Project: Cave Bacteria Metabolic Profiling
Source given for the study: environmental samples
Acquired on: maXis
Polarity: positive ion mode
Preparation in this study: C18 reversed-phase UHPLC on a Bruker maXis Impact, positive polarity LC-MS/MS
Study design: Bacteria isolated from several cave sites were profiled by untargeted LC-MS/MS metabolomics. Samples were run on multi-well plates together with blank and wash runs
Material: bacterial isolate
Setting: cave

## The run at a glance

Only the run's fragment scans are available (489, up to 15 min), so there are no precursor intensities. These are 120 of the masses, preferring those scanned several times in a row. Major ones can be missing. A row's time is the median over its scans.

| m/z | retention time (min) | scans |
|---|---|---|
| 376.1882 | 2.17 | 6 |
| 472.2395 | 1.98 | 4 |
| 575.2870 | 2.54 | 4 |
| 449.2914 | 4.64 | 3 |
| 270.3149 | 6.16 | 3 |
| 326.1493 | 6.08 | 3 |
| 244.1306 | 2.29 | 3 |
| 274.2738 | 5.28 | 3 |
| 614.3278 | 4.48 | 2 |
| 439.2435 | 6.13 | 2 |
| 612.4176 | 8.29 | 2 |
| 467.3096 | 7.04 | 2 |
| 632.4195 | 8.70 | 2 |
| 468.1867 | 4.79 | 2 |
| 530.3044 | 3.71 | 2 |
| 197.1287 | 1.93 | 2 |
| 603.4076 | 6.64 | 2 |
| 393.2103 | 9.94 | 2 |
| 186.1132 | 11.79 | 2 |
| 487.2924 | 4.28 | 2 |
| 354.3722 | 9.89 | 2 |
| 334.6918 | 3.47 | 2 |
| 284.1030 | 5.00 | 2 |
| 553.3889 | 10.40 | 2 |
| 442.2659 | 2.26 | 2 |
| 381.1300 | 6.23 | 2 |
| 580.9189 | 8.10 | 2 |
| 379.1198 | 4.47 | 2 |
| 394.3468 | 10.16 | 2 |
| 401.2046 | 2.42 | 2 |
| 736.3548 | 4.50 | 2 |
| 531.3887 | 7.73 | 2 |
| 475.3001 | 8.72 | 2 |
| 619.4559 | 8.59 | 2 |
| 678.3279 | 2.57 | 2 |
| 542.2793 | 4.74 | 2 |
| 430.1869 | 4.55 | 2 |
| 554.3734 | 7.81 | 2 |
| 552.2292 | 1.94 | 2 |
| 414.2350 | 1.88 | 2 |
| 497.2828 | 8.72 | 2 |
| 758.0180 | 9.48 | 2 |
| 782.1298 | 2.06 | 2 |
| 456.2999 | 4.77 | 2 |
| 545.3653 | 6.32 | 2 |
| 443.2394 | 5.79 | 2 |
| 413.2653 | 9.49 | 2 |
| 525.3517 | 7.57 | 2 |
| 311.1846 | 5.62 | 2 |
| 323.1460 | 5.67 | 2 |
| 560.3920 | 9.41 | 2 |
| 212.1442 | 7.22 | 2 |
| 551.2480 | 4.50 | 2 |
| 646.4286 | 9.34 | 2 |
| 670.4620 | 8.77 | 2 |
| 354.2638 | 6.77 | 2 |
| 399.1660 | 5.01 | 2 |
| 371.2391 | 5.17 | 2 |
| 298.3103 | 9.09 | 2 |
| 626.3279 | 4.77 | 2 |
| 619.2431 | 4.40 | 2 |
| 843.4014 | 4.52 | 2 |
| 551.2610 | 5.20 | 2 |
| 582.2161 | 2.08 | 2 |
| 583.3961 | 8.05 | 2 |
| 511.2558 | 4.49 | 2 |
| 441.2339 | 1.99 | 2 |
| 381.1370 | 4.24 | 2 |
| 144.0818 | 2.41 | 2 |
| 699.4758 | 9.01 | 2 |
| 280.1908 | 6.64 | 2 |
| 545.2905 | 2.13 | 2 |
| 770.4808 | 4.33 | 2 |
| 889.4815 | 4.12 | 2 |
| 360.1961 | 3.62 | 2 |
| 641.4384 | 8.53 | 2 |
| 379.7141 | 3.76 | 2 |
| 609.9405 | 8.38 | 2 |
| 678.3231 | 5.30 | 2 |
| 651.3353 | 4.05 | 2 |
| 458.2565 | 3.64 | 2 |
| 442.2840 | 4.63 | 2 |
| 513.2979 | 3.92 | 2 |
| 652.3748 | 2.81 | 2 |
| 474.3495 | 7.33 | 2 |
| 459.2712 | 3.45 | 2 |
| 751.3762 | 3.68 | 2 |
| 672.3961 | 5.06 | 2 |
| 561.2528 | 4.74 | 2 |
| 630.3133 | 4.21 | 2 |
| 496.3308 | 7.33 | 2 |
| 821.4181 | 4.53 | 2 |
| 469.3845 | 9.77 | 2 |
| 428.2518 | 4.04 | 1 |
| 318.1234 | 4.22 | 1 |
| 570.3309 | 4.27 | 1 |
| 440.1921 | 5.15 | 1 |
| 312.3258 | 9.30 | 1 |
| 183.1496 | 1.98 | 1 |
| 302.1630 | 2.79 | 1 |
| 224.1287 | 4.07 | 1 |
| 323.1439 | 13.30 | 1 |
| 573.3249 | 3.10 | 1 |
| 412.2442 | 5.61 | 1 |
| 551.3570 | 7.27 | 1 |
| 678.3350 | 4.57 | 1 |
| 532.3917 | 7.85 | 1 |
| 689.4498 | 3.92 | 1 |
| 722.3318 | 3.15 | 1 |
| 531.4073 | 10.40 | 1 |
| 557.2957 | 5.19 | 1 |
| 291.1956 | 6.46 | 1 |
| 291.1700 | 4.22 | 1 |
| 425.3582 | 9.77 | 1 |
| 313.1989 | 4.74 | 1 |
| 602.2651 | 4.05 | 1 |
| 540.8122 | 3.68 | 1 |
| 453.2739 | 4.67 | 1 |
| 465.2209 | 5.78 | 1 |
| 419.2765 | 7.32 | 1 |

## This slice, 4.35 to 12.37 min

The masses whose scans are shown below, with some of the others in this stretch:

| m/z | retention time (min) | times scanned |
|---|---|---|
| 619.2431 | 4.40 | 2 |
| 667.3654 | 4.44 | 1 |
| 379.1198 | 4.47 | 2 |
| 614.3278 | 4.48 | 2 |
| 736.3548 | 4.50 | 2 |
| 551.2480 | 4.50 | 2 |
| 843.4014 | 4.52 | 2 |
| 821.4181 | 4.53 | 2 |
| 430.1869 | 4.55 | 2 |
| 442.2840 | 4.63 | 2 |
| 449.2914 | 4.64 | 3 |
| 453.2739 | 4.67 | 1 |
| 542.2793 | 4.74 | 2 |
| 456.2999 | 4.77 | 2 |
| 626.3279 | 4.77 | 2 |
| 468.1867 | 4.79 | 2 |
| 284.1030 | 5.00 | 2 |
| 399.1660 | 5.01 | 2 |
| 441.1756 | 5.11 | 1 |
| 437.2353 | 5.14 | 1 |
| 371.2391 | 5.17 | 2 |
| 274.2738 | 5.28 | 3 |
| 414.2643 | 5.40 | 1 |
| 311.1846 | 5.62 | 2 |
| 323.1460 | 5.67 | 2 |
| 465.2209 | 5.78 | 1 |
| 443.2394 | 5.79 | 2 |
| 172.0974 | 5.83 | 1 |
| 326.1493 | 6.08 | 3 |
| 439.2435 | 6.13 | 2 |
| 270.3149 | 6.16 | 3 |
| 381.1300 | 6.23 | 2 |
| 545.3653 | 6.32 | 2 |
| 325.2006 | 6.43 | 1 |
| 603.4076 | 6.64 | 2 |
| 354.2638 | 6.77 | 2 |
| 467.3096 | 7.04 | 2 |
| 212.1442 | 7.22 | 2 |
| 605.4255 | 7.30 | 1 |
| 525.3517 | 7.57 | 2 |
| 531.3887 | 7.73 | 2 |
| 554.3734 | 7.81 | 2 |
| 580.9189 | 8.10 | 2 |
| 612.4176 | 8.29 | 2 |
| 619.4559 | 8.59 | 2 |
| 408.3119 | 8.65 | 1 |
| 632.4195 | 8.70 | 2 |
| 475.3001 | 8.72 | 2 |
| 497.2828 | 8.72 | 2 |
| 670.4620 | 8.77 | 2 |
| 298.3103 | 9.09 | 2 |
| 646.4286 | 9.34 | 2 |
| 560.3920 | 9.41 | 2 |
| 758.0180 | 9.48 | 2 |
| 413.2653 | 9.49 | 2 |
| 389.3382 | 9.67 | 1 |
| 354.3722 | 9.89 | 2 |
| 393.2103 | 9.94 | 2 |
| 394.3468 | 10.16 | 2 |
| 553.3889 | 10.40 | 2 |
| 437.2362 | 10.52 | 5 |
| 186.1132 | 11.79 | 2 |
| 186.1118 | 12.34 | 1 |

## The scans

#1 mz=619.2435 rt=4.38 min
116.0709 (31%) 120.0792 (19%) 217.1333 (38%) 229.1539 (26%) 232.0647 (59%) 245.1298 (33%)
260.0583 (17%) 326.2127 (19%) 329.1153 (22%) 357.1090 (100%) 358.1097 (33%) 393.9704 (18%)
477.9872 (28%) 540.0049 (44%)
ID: Likely formula C29H38N4O9S ([M+H]+, ion C29H39N4O9S+). Estimated probability 0.75.
Fragment ions: 116.0709 C5H10NO2+; 120.0792 C8H10N+; 217.1333 C13H17N2O+; 229.1539 C11H21N2O3+

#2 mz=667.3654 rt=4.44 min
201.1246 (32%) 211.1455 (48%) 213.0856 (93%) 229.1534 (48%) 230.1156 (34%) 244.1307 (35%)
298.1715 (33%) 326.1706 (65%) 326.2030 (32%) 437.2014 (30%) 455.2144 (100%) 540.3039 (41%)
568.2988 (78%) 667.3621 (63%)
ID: Ion formula probably C31H51N6O10+. A better scan would help confirm this. Estimated probability 0.62.
Fragment ions: 201.1246 C9H17N2O3+; 211.1455 C11H19N2O2+; 229.1534 C11H21N2O3+; 298.1715 C9H24N5O6+; 326.2030 C11H28N5O6+; 568.2988 C26H42N5O9+ loss of C5H9NO; 667.3621 C31H51N6O10+ precursor

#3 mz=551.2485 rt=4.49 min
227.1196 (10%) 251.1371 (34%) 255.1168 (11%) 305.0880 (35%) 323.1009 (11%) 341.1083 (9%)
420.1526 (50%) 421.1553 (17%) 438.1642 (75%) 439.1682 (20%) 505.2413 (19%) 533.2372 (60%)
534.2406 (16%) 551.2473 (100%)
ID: Likely formula C27H36N4O7 ([M+Na]+, ion C27H36N4NaO7+). A better scan would help confirm this. Estimated probability 0.80.
Fragment ions: 227.1196 C14H15N2O+; 505.2413 C26H34N4NaO5+ loss of CH2O2; 533.2372 C27H34N4NaO6+ loss of H2O; 551.2473 C27H36N4NaO7+ precursor

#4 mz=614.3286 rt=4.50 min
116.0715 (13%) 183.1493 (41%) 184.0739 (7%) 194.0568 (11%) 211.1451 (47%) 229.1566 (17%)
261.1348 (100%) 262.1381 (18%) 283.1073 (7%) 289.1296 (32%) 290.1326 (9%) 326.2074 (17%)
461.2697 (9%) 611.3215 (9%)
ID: Ion formula probably C30H44N7O7+. Estimated probability 0.57.
Fragment ions: 116.0715 C5H10NO2+; 183.1493 C10H19N2O+; 194.0568 C8H8N3O3+; 211.1451 C11H19N2O2+

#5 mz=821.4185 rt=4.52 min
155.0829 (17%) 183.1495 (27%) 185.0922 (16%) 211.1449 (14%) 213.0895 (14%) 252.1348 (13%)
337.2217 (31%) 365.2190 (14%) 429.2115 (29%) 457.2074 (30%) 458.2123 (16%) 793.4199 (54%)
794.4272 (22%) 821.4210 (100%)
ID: Likely formula C41H56N8O10 ([M+H]+, ion C41H57N8O10+). Estimated probability 0.78.
Fragment ions: 155.0829 C7H11N2O2+; 183.1495 C10H19N2O+; 185.0922 C8H13N2O3+; 211.1449 C11H19N2O2+; 252.1348 C12H18N3O3+; 793.4199 C40H57N8O9+ loss of CO; 821.4210 C41H57N8O10+ precursor

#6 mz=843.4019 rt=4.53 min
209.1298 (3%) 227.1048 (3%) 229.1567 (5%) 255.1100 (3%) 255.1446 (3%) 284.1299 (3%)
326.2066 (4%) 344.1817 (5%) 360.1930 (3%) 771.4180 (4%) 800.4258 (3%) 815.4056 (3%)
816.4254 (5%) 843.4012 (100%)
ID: Appears at about the same time as scan 5, and the two masses fit one molecule, C41H56N8O10, as [M+H]+ there and [M+Na]+ here. That would make the ion C41H56N8NaO10+.
Fragment ions: 815.4056 C40H56N8NaO9+ loss of CO; 843.4012 C41H56N8NaO10+ precursor

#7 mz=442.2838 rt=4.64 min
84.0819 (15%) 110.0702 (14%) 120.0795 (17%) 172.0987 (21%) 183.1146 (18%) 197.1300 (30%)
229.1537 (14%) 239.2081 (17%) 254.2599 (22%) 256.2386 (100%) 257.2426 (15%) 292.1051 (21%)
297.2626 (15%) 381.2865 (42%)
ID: Losses from the precursor: C8H13NO5 to 239.2081. Fragments with one fitting formula: 84.0819 C5H10N+.

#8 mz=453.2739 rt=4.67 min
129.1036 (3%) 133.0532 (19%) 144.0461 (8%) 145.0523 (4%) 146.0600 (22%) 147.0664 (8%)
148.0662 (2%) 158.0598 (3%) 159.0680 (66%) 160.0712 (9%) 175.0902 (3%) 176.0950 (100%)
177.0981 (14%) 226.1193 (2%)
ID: Ranked ion formulas (unconfirmed): C27H37N2O4+, score 0.33.

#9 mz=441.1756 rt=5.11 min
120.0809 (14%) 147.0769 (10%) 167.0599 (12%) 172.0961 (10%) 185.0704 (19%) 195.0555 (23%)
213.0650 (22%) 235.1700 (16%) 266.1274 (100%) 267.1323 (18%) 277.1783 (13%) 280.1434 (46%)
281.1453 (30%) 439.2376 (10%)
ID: Likely formula C22H24N4O6 ([M+H]+, ion C22H25N4O6+). Estimated probability 0.89. Likely class: Carboxylic acids and derivatives. A better scan would help confirm this.
Fragment ions: 120.0809 C8H10N+; 147.0769 C5H11N2O3+; 167.0599 C11H7N2+; 172.0961 C8H14NO3+; 185.0704 C11H9N2O+; 195.0555 C12H7N2O+; 213.0650 C12H9N2O2+; 266.1274 C16H16N3O+ loss of C6H9NO5; 280.1434 C17H18N3O+ loss of C5H7NO5

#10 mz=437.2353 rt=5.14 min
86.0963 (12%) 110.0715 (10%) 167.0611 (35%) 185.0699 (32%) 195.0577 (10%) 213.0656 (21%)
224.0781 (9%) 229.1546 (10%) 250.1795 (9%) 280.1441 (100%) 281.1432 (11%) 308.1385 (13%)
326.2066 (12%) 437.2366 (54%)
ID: Fragments with one fitting formula: 86.0963 C5H12N+.

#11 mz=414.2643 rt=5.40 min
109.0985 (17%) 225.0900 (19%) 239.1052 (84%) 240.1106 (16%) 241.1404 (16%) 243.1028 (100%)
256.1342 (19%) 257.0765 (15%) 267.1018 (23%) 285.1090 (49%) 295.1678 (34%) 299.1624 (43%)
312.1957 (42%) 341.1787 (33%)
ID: Likely formula C25H35NO4 ([M+H]+, ion C25H36NO4+). A better scan would help confirm this. Estimated probability 0.72.
Fragment ions: 225.0900 C15H13O2+ loss of C10H23NO2; 239.1052 C16H15O2+ loss of C9H21NO2; 243.1028 C15H15O3+ loss of C10H21NO; 256.1342 C16H18NO2+ loss of C9H18O2; 285.1090 C17H17O4+ loss of C8H19N; 295.1678 C20H23O2+ loss of C5H13NO2; 299.1624 C19H23O3+ loss of C6H13NO; 312.1957 C20H26NO2+ loss of C5H10O2; 341.1787 C21H25O4+ loss of C4H11N

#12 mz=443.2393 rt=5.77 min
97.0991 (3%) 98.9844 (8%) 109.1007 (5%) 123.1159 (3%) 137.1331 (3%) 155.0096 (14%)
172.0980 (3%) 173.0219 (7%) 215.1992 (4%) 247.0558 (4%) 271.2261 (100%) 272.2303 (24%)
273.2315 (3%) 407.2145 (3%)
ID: Probably LPG 13:0, C19H39O9P, as [M+H]+. Estimated probability 0.74.
Fragment ions: 98.9844 H4O4P+; 109.1007 C8H13+; 155.0096 C3H8O5P+; 215.1992 C13H27O2+; 271.2261 C16H31O3+ loss of C3H9O6P

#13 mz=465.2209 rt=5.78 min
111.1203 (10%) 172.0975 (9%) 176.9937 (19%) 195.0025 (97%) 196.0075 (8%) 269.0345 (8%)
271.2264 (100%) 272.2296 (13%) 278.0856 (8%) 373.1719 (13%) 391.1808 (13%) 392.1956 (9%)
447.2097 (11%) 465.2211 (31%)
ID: Appears at about the same time as scan 12, and the two masses fit one molecule, C19H39O9P, as [M+H]+ there and [M+Na]+ here. Tentatively the lipid LPG 13:0 (C19H39O9P, [M+Na]+). Estimated probability 0.58.
Fragment ions: 195.0025 C3H9NaO6P+; 271.2264 C16H31O3+ loss of C3H8NaO6P; 373.1719 C16H31NaO6P+ loss of C3H8O3; 447.2097 C19H37NaO8P+ loss of H2O; 465.2211 C19H39NaO9P+ precursor

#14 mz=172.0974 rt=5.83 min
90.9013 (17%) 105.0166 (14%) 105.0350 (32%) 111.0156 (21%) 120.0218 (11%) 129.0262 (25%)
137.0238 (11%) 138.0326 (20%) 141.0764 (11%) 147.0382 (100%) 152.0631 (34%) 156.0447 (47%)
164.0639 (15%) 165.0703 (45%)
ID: Ion formula probably C8H14NO3+. Much of the strong signal is not assigned to this ion.

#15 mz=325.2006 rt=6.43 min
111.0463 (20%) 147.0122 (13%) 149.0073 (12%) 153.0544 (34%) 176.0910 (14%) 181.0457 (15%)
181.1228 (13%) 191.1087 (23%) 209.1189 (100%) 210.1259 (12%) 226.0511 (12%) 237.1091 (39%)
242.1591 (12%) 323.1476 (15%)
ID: Likely formula C18H28O5 ([M+H]+, ion C18H29O5+). A better scan would help confirm this. Estimated probability 0.78.
Fragment ions: 153.0544 C8H9O3+ loss of C10H20O2; 181.1228 C11H17O2+ loss of C7H12O3; 191.1087 C12H15O2+ loss of C6H14O3; 209.1189 C12H17O3+ loss of C6H12O2

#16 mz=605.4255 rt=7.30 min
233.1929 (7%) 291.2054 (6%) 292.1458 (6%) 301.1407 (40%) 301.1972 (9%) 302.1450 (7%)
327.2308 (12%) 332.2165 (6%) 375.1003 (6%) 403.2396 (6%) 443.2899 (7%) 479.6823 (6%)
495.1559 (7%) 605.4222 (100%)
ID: Ion formula probably C30H62NaO10+. This ion alone may not settle the call.

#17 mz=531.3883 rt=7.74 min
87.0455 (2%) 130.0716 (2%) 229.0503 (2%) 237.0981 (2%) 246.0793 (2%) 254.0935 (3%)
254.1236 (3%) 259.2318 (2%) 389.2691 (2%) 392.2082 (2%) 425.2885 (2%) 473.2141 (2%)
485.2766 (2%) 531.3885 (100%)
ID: Ion formula probably C27H56NaO8+. This ion alone may not settle the call.

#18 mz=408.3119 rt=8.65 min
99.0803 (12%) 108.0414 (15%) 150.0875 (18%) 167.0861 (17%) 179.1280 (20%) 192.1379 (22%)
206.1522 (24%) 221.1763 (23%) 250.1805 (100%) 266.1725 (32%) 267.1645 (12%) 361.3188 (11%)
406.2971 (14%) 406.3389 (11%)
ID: Ion formula probably C24H42NO4+. This ion alone may not settle the call. Estimated probability 0.56.
Fragment ions: 99.0803 C6H11O+; 167.0861 C13H11+; 179.1280 C8H19O4+; 192.1379 C12H18NO+; 206.1522 C13H20NO+; 221.1763 C11H25O4+ loss of C13H17N; 250.1805 C15H24NO2+ loss of C9H18O2; 266.1725 C15H24NO3+ loss of C9H18O

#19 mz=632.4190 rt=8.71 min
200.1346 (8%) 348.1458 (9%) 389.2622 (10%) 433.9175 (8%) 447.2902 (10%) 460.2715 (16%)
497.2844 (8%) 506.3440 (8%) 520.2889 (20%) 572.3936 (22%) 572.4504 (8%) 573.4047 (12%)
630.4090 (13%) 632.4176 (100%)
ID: Ion formula probably C34H59NNaO8+. A better scan would help confirm this. Estimated probability 0.71.
Fragment ions: 348.1458 C16H23NNaO6+; 389.2622 C22H38NaO4+; 447.2902 C21H44NaO8+ loss of C13H15N; 460.2715 C24H39NNaO6+ loss of C10H20O2; 520.2889 C26H43NNaO8+ loss of C8H16; 572.3936 C32H55NNaO6+ loss of C2H4O2; 632.4176 C34H59NNaO8+ precursor

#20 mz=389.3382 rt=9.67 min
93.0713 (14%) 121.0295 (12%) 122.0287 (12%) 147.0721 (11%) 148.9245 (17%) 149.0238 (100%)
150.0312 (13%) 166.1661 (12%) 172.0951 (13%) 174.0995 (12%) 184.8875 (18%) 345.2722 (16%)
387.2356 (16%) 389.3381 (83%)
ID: Fragments with one fitting formula: 93.0713 C7H9+.

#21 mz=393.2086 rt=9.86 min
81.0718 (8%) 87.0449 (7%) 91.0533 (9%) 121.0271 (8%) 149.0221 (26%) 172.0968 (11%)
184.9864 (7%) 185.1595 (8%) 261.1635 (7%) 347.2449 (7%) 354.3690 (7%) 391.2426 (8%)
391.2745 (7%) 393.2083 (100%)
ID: Losses from the precursor: C5H8O4 to 261.1635. Fragments with one fitting formula: 87.0449 C4H7O2+, 81.0718 C6H9+.

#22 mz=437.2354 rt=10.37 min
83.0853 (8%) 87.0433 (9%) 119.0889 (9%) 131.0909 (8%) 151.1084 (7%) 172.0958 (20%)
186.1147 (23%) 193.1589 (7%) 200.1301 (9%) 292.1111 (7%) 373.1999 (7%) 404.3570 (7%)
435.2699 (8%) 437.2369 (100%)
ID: Fragments with one fitting formula: 87.0433 C4H7O2+, 83.0853 C6H11+.

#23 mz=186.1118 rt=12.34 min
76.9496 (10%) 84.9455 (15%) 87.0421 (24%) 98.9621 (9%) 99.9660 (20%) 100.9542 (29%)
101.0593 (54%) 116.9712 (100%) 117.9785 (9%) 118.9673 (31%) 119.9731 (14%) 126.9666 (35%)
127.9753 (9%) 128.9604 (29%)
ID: Ion formula probably C9H16NO3+. The call may need more than this one scan. Much of the strong signal is not assigned to this ion.

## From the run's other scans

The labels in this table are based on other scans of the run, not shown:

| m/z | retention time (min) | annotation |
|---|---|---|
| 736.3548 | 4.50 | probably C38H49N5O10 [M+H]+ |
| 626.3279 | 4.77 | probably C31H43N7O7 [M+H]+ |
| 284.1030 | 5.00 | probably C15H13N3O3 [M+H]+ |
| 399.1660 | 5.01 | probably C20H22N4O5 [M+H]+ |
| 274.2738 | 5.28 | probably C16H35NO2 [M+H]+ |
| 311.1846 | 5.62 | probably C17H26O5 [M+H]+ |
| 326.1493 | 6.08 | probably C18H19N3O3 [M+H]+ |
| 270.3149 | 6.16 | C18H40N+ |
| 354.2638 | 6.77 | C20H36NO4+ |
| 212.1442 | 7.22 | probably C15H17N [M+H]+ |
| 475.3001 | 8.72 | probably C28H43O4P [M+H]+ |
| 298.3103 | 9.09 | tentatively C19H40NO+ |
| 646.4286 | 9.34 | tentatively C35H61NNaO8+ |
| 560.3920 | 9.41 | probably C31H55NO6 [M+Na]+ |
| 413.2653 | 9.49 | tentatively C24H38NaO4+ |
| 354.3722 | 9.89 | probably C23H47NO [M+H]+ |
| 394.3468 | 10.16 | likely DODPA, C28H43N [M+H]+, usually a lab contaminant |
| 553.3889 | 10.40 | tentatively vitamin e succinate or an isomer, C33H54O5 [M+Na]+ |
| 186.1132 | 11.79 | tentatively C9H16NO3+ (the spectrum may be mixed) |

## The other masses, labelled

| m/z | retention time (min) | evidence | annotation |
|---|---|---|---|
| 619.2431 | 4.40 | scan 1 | probably C29H38N4O9S [M+H]+ |
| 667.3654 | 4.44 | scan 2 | tentatively C31H51N6O10+ |
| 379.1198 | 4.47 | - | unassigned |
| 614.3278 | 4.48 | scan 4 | tentatively C30H44N7O7+ |
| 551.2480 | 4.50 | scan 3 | probably C27H36N4O7 [M+Na]+ |
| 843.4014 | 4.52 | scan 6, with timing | probably [M+Na]+ of the molecule that gives 821.4181 (C41H56N8O10) |
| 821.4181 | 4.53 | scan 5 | probably C41H56N8O10 [M+H]+ |
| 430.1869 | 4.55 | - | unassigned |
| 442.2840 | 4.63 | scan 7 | unassigned |
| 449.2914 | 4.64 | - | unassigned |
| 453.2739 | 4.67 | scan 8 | unassigned |
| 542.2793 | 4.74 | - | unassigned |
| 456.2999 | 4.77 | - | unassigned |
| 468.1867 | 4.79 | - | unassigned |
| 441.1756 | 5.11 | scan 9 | probably C22H24N4O6 [M+H]+ |
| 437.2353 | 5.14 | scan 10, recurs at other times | unassigned (perhaps background, or a peak's tail) |
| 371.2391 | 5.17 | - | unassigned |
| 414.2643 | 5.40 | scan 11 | probably C25H35NO4 [M+H]+ |
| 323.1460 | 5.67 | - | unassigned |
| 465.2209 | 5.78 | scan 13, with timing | probably [M+Na]+ of the molecule that gives 443.2394 (likely LPG 13:0), often an added standard |
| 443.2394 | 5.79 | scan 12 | likely LPG 13:0, C19H39O9P [M+H]+, often an added standard |
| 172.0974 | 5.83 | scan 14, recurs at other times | tentatively C8H14NO3+ (the spectrum may be mixed) (perhaps background, or a peak's tail) |
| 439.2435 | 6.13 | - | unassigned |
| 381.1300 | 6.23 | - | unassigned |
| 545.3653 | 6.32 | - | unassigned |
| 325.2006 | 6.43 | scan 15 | probably C18H28O5 [M+H]+ |
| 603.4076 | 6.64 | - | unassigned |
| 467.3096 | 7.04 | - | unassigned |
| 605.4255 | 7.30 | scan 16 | tentatively C30H62NaO10+ |
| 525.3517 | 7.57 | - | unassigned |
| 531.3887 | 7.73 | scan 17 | tentatively C27H56NaO8+ |
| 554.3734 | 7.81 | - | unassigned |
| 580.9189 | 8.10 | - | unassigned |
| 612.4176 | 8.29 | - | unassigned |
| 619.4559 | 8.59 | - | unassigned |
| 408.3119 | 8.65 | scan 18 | tentatively C24H42NO4+ |
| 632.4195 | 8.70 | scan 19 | tentatively C34H59NNaO8+ |
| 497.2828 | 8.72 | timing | probably [M+Na]+ of the molecule that gives 475.3001 (C28H43O4P) |
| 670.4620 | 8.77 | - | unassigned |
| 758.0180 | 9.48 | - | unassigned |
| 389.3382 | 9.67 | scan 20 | unassigned |
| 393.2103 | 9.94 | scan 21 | unassigned |
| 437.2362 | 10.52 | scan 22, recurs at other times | unassigned (perhaps background, or a peak's tail) |
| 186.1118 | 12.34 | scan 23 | tentatively C9H16NO3+ (the spectrum may be mixed) |

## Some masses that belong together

- At 4.53 min, 2 masses probably come from one molecule, C41H56N8O10: 821.4181 [M+H]+ and 843.4014 [M+Na]+.
- At 5.79 min, 2 masses probably come from one molecule, likely LPG 13:0 (C19H39O9P), often an added standard: 443.2394 [M+H]+ and 465.2209 [M+Na]+.
- At 8.72 min, 2 masses probably come from one molecule, C28H43O4P: 475.3001 [M+H]+ and 497.2828 [M+Na]+.